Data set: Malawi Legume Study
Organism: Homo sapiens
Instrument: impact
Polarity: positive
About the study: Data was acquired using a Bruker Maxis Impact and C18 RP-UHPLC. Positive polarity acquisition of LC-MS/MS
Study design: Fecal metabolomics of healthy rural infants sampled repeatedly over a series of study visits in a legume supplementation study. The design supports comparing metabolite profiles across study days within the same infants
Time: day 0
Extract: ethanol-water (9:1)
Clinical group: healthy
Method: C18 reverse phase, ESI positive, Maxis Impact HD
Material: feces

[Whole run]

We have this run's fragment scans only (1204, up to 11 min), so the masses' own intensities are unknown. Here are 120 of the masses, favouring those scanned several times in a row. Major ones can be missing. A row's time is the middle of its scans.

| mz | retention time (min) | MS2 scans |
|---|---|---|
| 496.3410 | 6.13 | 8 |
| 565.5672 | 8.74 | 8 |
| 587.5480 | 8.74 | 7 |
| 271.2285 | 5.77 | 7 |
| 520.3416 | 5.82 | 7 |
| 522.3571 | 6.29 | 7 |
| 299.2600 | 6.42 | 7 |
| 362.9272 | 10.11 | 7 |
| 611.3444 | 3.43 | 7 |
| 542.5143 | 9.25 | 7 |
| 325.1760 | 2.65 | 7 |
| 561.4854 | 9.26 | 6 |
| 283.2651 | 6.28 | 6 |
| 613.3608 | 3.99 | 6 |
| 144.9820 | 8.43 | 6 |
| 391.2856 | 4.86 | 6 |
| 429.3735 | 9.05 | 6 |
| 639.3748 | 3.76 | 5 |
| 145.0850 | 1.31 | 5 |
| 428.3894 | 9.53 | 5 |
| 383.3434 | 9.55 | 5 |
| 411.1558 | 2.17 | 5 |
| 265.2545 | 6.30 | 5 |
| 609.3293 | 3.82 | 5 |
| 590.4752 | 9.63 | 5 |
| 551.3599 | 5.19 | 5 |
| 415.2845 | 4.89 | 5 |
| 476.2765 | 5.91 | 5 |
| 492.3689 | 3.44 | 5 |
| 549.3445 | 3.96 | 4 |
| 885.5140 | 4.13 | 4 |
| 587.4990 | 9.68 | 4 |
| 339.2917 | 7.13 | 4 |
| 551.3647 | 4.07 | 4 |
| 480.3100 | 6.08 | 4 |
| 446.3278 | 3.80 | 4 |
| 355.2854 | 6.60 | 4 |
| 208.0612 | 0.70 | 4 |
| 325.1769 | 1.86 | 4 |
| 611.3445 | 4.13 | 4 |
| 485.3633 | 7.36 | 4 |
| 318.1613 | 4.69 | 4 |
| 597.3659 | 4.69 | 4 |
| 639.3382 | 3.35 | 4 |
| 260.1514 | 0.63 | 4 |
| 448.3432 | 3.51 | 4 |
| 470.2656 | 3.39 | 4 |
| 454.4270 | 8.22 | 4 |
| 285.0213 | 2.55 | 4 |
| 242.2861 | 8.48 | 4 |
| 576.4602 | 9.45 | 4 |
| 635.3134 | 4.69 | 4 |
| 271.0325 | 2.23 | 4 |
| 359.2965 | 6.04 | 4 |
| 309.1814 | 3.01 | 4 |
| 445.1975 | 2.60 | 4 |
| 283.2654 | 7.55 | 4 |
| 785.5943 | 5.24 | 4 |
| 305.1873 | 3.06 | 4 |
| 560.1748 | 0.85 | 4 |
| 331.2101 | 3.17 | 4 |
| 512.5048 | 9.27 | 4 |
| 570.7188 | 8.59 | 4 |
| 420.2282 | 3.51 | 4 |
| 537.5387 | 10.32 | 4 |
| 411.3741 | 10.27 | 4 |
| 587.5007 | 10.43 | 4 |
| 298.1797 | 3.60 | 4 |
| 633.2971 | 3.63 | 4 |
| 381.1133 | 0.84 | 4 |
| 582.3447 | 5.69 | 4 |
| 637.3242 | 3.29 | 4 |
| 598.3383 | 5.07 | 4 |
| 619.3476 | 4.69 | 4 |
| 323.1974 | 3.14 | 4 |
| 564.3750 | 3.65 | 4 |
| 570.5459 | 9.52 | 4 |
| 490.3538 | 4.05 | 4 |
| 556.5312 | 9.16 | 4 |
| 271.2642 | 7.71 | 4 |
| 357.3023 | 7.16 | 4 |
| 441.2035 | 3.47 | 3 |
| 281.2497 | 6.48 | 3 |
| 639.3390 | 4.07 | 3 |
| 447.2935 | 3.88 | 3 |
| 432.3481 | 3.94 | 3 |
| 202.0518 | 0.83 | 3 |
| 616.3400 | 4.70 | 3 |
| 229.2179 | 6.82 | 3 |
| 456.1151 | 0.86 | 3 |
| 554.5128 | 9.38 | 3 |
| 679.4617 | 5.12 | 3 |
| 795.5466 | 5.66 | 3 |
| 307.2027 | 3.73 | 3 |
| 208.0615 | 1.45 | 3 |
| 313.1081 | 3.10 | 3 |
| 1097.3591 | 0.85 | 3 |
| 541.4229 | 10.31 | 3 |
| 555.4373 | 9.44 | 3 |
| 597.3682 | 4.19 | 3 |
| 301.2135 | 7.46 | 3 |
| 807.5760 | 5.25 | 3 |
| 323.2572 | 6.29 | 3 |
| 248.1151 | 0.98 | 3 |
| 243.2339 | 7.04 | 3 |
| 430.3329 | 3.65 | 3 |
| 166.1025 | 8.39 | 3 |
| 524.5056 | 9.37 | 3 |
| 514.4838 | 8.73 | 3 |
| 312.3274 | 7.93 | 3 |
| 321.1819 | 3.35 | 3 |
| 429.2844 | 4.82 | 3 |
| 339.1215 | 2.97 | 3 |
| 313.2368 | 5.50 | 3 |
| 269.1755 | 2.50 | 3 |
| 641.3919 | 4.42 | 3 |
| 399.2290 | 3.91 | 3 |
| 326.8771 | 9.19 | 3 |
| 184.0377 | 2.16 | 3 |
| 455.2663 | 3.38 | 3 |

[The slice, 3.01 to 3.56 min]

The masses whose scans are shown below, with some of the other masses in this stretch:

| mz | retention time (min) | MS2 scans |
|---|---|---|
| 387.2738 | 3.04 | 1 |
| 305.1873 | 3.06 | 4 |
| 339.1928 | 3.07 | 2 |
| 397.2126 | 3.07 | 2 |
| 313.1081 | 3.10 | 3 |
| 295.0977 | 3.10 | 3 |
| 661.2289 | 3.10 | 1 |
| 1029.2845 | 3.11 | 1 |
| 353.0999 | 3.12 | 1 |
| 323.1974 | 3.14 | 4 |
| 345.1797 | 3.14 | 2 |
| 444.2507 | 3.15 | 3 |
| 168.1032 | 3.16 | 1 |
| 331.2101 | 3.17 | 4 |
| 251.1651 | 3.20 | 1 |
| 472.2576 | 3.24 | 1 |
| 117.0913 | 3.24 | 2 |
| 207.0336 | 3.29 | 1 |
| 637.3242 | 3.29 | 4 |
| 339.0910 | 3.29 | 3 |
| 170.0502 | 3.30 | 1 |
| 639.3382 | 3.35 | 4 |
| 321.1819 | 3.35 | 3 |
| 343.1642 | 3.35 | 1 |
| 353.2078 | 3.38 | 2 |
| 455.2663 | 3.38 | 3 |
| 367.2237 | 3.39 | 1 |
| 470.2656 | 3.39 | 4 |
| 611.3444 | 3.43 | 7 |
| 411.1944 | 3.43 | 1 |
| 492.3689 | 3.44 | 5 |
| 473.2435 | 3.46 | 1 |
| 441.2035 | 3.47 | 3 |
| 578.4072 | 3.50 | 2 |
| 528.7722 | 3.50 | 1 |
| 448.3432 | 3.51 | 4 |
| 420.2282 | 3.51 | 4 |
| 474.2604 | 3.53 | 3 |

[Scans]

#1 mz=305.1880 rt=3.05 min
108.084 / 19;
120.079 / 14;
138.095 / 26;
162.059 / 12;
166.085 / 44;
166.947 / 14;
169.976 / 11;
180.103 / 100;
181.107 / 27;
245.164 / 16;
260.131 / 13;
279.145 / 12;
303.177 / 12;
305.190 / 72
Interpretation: Precursor loses C2H7N to 260.131.

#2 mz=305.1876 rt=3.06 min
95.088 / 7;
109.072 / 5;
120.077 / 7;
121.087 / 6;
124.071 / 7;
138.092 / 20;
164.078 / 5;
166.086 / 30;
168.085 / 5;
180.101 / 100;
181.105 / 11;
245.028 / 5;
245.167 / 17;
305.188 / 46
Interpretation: Tentative composition C17H25N2O3+. This scan alone may not settle the call. Confidence 0.63.
Peaks:
305.188 precursor
245.167 C15H21N2O+
180.101 C10H14NO2+
166.086 C9H12NO2+
138.092 C8H12NO+
121.087 C5H13O3+

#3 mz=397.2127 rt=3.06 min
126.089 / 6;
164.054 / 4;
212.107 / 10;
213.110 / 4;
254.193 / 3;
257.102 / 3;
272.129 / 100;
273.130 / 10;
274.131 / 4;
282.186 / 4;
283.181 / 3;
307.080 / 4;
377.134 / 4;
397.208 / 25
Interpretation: Ion formula C23H29N2O4+; adduct and structure open. Confidence 0.97.
Peaks:
397.208 precursor
272.129 C16H18NO3+
212.107 C14H14NO+

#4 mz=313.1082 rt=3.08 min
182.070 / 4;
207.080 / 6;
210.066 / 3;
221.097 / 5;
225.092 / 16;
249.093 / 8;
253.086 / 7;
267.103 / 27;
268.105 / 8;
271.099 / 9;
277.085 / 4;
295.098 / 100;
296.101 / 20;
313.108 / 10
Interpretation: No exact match. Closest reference: Hydrangenol, O=C1OC(c2ccc(O)cc2)Cc2cccc(O)c21 ([M+H]+ 257.0808), shifted by +56.0262 (+C3H4O). Likely C18H16O5, observed as [M+H]+. The scaffold is a hypothesis.
Peaks:
313.108 precursor
295.098 C18H15O4+
277.085 C18H13O3+
267.103 C17H15O3+
253.086 C16H13O3+
249.093 C17H13O2+
225.092 C15H13O2+
221.097 C16H13O+

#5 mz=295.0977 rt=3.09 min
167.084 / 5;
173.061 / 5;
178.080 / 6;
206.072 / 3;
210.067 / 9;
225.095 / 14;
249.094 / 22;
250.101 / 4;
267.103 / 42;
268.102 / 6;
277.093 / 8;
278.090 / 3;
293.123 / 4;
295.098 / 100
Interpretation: Appears at about the same time as scan 4, and the two masses fit one molecule, C18H16O5, as [M+H]+ there and [M+H-H2O]+ here. So this ion is probably C18H15O4+.

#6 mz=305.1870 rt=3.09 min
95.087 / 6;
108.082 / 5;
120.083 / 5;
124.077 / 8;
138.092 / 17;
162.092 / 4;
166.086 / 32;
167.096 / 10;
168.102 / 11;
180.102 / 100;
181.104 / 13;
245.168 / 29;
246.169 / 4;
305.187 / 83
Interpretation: Formula candidates: C17H25N2O3+, score 0.67. Top candidate: [M+H]+ of C17H24N2O3. If C17H25N2O3+: fragment formulas: 180.102 C10H14NO2+, 168.102 C9H14NO2+, 166.086 C9H12NO2+, 138.092 C8H12NO+.

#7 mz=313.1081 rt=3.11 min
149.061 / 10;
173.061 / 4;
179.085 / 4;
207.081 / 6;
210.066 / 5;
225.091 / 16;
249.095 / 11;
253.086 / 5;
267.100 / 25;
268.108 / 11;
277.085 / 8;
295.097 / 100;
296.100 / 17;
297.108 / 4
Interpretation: Ion formula C18H17O5+; adduct and structure open. Confidence 1.00.
Peaks:
295.097 C18H15O4+
277.085 C18H13O3+
267.100 C17H15O3+
253.086 C16H13O3+
225.091 C15H13O2+
207.081 C15H11O+
149.061 C9H9O2+

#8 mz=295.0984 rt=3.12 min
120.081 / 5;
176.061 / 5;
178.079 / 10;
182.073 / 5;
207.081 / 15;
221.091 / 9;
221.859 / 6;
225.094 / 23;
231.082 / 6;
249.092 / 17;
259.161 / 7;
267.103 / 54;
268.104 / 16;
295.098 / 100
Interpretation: Comes out with scan 4, and the two masses fit one molecule, C18H16O5, as [M+H]+ there and [M+H-H2O]+ here. The ion is then C18H15O4+.
Peaks:
295.098 precursor
267.103 C17H15O3+
249.092 C17H13O2+
231.082 C17H11O+
207.081 C15H11O+

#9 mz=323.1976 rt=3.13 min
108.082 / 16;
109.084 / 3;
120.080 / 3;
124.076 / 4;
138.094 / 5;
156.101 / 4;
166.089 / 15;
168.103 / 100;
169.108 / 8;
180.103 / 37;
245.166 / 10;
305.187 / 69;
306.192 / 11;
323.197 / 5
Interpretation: Tentative composition C17H27N2O4+. Confidence 0.64.
Peaks:
323.197 precursor
305.187 C17H25N2O3+
245.166 C15H21N2O+
180.103 C10H14NO2+
168.103 C9H14NO2+
124.076 C7H10NO+
108.082 C7H10N+

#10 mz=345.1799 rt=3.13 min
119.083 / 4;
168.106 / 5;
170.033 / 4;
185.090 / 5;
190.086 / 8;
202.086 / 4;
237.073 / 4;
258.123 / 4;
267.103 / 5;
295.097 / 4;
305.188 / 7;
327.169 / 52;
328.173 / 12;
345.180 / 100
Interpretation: Tentative composition C17H26N2NaO4+. This ion alone may not settle the call. Confidence 0.75.
Peaks:
345.180 precursor
327.169 C17H24N2NaO3+
305.188 C17H25N2O3+
202.086 C12H12NO2+
190.086 C11H12NO2+
185.090 C6H14N2NaO3+

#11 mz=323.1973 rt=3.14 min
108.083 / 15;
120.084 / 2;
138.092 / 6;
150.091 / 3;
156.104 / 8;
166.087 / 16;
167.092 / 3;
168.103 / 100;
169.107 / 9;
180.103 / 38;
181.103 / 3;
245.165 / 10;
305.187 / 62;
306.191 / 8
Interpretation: Tentative composition C17H27N2O4+. Confidence 0.64.
Peaks:
305.187 C17H25N2O3+
245.165 C15H21N2O+
180.103 C10H14NO2+
168.103 C9H14NO2+
166.087 C9H12NO2+
138.092 C8H12NO+

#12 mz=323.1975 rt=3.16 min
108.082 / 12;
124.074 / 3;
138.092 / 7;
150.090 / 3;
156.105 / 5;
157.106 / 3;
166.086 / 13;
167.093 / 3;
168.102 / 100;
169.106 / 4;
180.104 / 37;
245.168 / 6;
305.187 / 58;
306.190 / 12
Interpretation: Tentative composition C17H27N2O4+. Confidence 0.64.
Peaks:
305.187 C17H25N2O3+
168.102 C9H14NO2+
166.086 C9H12NO2+
138.092 C8H12NO+
108.082 C7H10N+

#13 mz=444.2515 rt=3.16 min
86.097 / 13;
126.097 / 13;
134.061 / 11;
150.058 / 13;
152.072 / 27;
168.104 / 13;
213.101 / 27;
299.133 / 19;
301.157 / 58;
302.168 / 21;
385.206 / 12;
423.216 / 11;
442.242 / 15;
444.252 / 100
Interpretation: By mass alone: 86.097 C5H12N+. Commonly read as 86.097 (leucine or isoleucine immonium), though other structures fit.

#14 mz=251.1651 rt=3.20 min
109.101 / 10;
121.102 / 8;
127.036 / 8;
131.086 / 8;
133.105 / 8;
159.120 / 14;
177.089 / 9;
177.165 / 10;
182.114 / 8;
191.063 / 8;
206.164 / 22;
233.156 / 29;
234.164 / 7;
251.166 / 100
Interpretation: Ion formula C15H23O3+; adduct and structure open.

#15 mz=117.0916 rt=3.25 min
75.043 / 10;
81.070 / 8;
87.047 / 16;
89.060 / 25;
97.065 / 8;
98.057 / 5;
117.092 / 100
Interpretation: Ion C6H13O2+, likely [M+H]+ of C6H12O2; structure open. Confidence 0.96. Likely class: Fatty Acyls.
Candidates for C6H12O2 [M+H]+, with the chance of each:
0.37 hexanoate, CCCCCC(=O)O
0.07 4-Methylvaleric acid, CC(C)CCC(=O)O
0.04 2-Methylvaleric Acid, CCCC(C)C(=O)O
0.03 2,2-dimethylbutyric acid, CCC(C)(C)C(=O)O
0.03 2-ethylbutyric acid, CCC(CC)C(=O)O
0.46 not listed
Peaks:
117.092 precursor
89.060 C4H9O2+
81.070 C6H9+
75.043 C3H7O2+

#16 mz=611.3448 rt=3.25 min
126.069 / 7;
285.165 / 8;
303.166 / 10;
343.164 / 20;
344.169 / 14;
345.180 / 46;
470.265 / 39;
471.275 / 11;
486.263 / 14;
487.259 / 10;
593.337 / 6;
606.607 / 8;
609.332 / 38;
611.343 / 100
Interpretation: Ion C33H47N4O7+, likely [M+H]+ of C33H46N4O7; structure open. This scan alone may not settle the call. Confidence 0.72.
Peaks:
611.343 precursor
593.337 C33H45N4O6+
471.275 C28H39O6+
470.265 C26H36N3O5+
345.180 C19H25N2O4+
344.169 C16H26NO7+
303.166 C12H23N4O5+

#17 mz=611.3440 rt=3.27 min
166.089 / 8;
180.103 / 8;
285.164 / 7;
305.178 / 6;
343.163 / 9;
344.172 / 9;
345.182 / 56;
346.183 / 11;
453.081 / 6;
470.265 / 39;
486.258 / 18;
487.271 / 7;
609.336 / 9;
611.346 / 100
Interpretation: Ion C33H47N4O7+, likely [M+H]+ of C33H46N4O7; structure open. This scan alone may not settle the call. Confidence 0.74.
Peaks:
611.346 precursor
487.271 C28H39O7+
486.258 C26H36N3O6+
470.265 C26H36N3O5+
345.182 C19H25N2O4+
344.172 C16H26NO7+
180.103 C10H14NO2+

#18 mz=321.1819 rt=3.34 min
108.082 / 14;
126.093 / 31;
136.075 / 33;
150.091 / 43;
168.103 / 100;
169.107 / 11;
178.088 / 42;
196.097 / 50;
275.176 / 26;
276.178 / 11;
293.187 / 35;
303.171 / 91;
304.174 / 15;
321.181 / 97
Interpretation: Ion formula C17H25N2O4+; adduct and structure open. Confidence 1.00.
Peaks:
321.181 precursor
303.171 C17H23N2O3+
293.187 C16H25N2O3+
275.176 C16H23N2O2+
196.097 C10H14NO3+
168.103 C9H14NO2+
150.091 C9H12NO+
136.075 C8H10NO+
108.082 C7H10N+

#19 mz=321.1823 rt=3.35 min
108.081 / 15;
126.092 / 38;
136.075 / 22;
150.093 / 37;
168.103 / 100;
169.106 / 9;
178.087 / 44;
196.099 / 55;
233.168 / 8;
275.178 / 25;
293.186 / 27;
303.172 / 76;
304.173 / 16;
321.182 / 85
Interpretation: Ion C17H25N2O4+, likely [M+H]+ of C17H24N2O4; structure open. Confidence 0.91.
Peaks:
321.182 precursor
303.172 C17H23N2O3+
293.186 C16H25N2O3+
275.178 C16H23N2O2+
178.087 C10H12NO2+
168.103 C9H14NO2+
136.075 C8H10NO+
126.092 C7H12NO+
108.081 C7H10N+

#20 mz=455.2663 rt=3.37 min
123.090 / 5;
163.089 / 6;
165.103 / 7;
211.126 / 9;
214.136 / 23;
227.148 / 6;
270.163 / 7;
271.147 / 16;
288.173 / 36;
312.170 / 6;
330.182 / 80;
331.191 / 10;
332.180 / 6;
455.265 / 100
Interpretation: Ion formula C25H35N4O4+; adduct and structure open. Confidence 0.91.
Peaks:
455.265 precursor
331.191 C20H27O4+
330.182 C18H24N3O3+
312.170 C18H22N3O2+
288.173 C21H22N+
165.103 C9H13N2O+

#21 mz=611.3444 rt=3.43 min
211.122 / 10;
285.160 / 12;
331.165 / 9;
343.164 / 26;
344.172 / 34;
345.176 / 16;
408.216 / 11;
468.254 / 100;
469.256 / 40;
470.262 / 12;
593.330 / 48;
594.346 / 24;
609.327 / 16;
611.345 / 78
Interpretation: Ion C33H47N4O7+, likely [M+H]+ of C33H46N4O7; structure open. Confidence 0.93. Likely class: Tetrapyrroles and derivatives.
Candidates for C33H46N4O7 [M+H]+, with the chance of each:
0.06 CCC1C(C=C2NC(Cc3[nH]c(CC4NC(=O)C(C(C)O)=C4C)c(C)c3CCC(=O)O)=C(CCC(=O)O)C2C)NC(=O)C1C
0.06 CC=C1C(O)NC(Cc2[nH]c(C=c3[nH]c(=C(O)C4NC(=O)C(C)C4CC)c(C)c3CCC(=O)O)c(CCC(=O)O)c2C)C1C
0.88 not listed
Peaks:
611.345 precursor
593.330 C33H45N4O6+
468.254 C31H34NO3+
344.172 C16H26NO7+
331.165 C18H23N2O4+
285.160 C17H21N2O2+
211.122 C14H15N2+

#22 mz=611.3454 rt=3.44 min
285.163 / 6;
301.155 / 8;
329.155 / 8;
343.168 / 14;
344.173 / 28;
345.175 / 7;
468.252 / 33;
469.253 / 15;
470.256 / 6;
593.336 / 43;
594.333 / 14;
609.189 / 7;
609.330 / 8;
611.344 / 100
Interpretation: Ion C33H47N4O7+, likely [M+H]+ of C33H46N4O7; structure open. Confidence 0.94.
Candidates for C33H46N4O7 [M+H]+, with the chance of each:
0.06 CCC1C(C=C2NC(Cc3[nH]c(CC4NC(=O)C(C(C)O)=C4C)c(C)c3CCC(=O)O)=C(CCC(=O)O)C2C)NC(=O)C1C
0.06 CC=C1C(O)NC(Cc2[nH]c(C=c3[nH]c(=C(O)C4NC(=O)C(C)C4CC)c(C)c3CCC(=O)O)c(CCC(=O)O)c2C)C1C
0.88 not listed
Peaks:
611.344 precursor
593.336 C33H45N4O6+
343.168 C24H23O2+
329.155 C23H21O2+
301.155 C17H21N2O3+
285.163 C22H21+

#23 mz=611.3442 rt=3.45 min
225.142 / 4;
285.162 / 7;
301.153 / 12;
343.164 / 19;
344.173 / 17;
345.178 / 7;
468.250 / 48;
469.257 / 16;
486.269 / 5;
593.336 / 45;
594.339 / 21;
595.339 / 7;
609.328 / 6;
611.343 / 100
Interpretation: Ion C33H47N4O7+, likely [M+H]+ of C33H46N4O7; structure open. Confidence 0.94. Likely class: Tetrapyrroles and derivatives.
Candidates for C33H46N4O7 [M+H]+, with the chance of each:
0.06 CCC1C(C=C2NC(Cc3[nH]c(CC4NC(=O)C(C(C)O)=C4C)c(C)c3CCC(=O)O)=C(CCC(=O)O)C2C)NC(=O)C1C
0.06 CC=C1C(O)NC(Cc2[nH]c(C=c3[nH]c(=C(O)C4NC(=O)C(C)C4CC)c(C)c3CCC(=O)O)c(CCC(=O)O)c2C)C1C
0.88 not listed
Peaks:
611.343 precursor
593.336 C33H45N4O6+
469.257 C28H37O6+
468.250 C26H34N3O5+
301.153 C17H21N2O3+

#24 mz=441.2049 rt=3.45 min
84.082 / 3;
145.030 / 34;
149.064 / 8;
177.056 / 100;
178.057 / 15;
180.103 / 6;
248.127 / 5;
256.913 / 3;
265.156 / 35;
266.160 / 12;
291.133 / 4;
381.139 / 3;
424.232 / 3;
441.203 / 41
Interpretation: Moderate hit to Diferuloyl putrescine, COc1cc(C=CC(=O)NCCCCNC(=O)C=Cc2ccc(O)c(OC)c2)ccc1O; C24H28N2O6 as [M+H]+. The formula is firmer than the structure. (Benzenoids / Phenols).
Peaks:
265.156 C14H21N2O3+
248.127 C14H18NO3+
177.056 C10H9O3+
145.030 C9H5O2+

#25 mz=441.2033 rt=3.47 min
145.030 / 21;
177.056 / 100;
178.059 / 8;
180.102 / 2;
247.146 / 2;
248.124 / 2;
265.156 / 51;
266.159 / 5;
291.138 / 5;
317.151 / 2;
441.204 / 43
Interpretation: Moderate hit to Diferuloyl putrescine, COc1cc(C=CC(=O)NCCCCNC(=O)C=Cc2ccc(O)c(OC)c2)ccc1O; C24H28N2O6 as [M+H]+. The formula is firmer than the structure. (Benzenoids / Phenols).
Peaks:
441.204 precursor
291.138 C20H19O2+
265.156 C14H21N2O3+
247.146 C14H19N2O2+
177.056 C10H9O3+

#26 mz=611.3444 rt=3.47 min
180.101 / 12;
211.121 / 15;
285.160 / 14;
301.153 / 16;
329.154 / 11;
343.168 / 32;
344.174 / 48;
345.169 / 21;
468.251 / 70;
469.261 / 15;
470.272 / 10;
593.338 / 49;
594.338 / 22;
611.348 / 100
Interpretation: Ion C33H47N4O7+, likely [M+H]+ of C33H46N4O7; structure open. Confidence 0.90. Likely class: Tetrapyrroles and derivatives.
Peaks:
611.348 precursor
593.338 C33H45N4O6+
470.272 C31H36NO3+
469.261 C28H37O6+
344.174 C22H22N3O+
329.154 C23H21O2+
285.160 C17H21N2O2+
180.101 C10H14NO2+

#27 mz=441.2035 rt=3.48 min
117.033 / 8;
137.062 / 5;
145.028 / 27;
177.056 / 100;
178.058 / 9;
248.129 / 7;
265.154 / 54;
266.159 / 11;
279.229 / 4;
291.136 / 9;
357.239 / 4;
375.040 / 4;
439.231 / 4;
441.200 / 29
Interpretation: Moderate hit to Diferuloyl putrescine, C(=Cc1ccc(O)c(OC)c1)C(=O)NCCCCNC(=O)C=Cc1ccc(O)c(OC)c1; C24H28N2O6 as [M+H]+. The formula is firmer than the structure. Class: Benzenoids / Phenols.
Peaks:
441.200 precursor
265.154 C14H21N2O3+
248.129 C14H18NO3+
177.056 C10H9O3+
145.028 C9H5O2+
117.033 C8H5O+

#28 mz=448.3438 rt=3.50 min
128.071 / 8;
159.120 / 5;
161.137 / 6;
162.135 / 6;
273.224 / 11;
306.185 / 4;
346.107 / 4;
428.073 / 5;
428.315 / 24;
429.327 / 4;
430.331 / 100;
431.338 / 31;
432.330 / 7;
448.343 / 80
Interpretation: Ion formula C27H46NO4+; adduct and structure open. Confidence 1.00. Likely class: Steroids and steroid derivatives.
Peaks:
448.343 precursor
430.331 C27H44NO3+
128.071 C6H10NO2+

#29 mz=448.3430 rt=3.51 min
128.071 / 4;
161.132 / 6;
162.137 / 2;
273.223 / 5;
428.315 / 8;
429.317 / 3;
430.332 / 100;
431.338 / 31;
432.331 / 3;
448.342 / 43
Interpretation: Ion formula C27H46NO4+; adduct and structure open. Confidence 1.00.
Peaks:
448.342 precursor
430.332 C27H44NO3+
273.223 C19H29O+
161.132 C12H17+

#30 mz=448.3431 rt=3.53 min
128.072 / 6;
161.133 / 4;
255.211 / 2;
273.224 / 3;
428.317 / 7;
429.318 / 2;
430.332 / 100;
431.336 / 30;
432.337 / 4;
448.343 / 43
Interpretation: Ion formula C27H46NO4+; adduct and structure open. Confidence 1.00. Likely class: Steroids and steroid derivatives.
Peaks:
448.343 precursor
430.332 C27H44NO3+
161.133 C12H17+
128.072 C6H10NO2+

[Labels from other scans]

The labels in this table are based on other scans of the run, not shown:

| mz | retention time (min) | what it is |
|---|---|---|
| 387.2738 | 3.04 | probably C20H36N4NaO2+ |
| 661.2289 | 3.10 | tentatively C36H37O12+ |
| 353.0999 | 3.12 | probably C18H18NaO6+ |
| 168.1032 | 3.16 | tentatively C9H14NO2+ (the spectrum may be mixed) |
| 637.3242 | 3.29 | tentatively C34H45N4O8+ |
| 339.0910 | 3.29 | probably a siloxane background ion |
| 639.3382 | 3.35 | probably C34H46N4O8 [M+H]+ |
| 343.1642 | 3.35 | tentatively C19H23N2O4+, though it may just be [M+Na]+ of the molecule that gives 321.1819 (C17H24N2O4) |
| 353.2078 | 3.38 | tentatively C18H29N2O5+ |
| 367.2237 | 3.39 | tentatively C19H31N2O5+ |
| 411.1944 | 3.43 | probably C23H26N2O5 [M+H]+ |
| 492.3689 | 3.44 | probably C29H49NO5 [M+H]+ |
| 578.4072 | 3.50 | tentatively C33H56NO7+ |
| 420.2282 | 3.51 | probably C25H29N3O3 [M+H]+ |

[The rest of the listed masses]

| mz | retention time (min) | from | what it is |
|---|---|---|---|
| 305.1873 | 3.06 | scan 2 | tentatively C17H25N2O3+ |
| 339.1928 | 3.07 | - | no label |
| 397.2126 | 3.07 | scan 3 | C23H29N2O4+ |
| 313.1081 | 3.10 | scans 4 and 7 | probably C18H16O5 [M+H]+ |
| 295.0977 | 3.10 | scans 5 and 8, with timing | probably [M+H-H2O]+ of the molecule that gives 313.1081 (C18H16O5) |
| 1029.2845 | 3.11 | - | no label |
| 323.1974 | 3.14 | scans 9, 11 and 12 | tentatively C17H27N2O4+ |
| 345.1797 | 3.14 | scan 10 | tentatively C17H26N2NaO4+ |
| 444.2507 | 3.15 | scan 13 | no label |
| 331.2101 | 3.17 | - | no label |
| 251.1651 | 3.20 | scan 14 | probably C15H23O3+ |
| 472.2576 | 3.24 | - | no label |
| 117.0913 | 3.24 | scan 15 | probably C6H12O2 [M+H]+ |
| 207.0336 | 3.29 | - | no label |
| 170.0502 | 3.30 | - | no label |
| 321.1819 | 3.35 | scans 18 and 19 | probably C17H24N2O4 [M+H]+ |
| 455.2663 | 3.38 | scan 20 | C25H35N4O4+ |
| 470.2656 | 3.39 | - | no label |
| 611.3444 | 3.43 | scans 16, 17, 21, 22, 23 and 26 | probably C33H46N4O7 [M+H]+ |
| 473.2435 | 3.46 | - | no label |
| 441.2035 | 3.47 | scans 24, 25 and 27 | tentatively Diferuloyl putrescine or an isomer, C24H28N2O6 [M+H]+ |
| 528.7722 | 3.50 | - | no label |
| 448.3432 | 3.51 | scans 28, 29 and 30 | C27H46NO4+ |
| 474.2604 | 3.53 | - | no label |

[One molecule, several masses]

- At 3.10 min, 2 masses probably come from one molecule, C18H16O5: 313.1081 [M+H]+ and 295.0977 [M+H-H2O]+.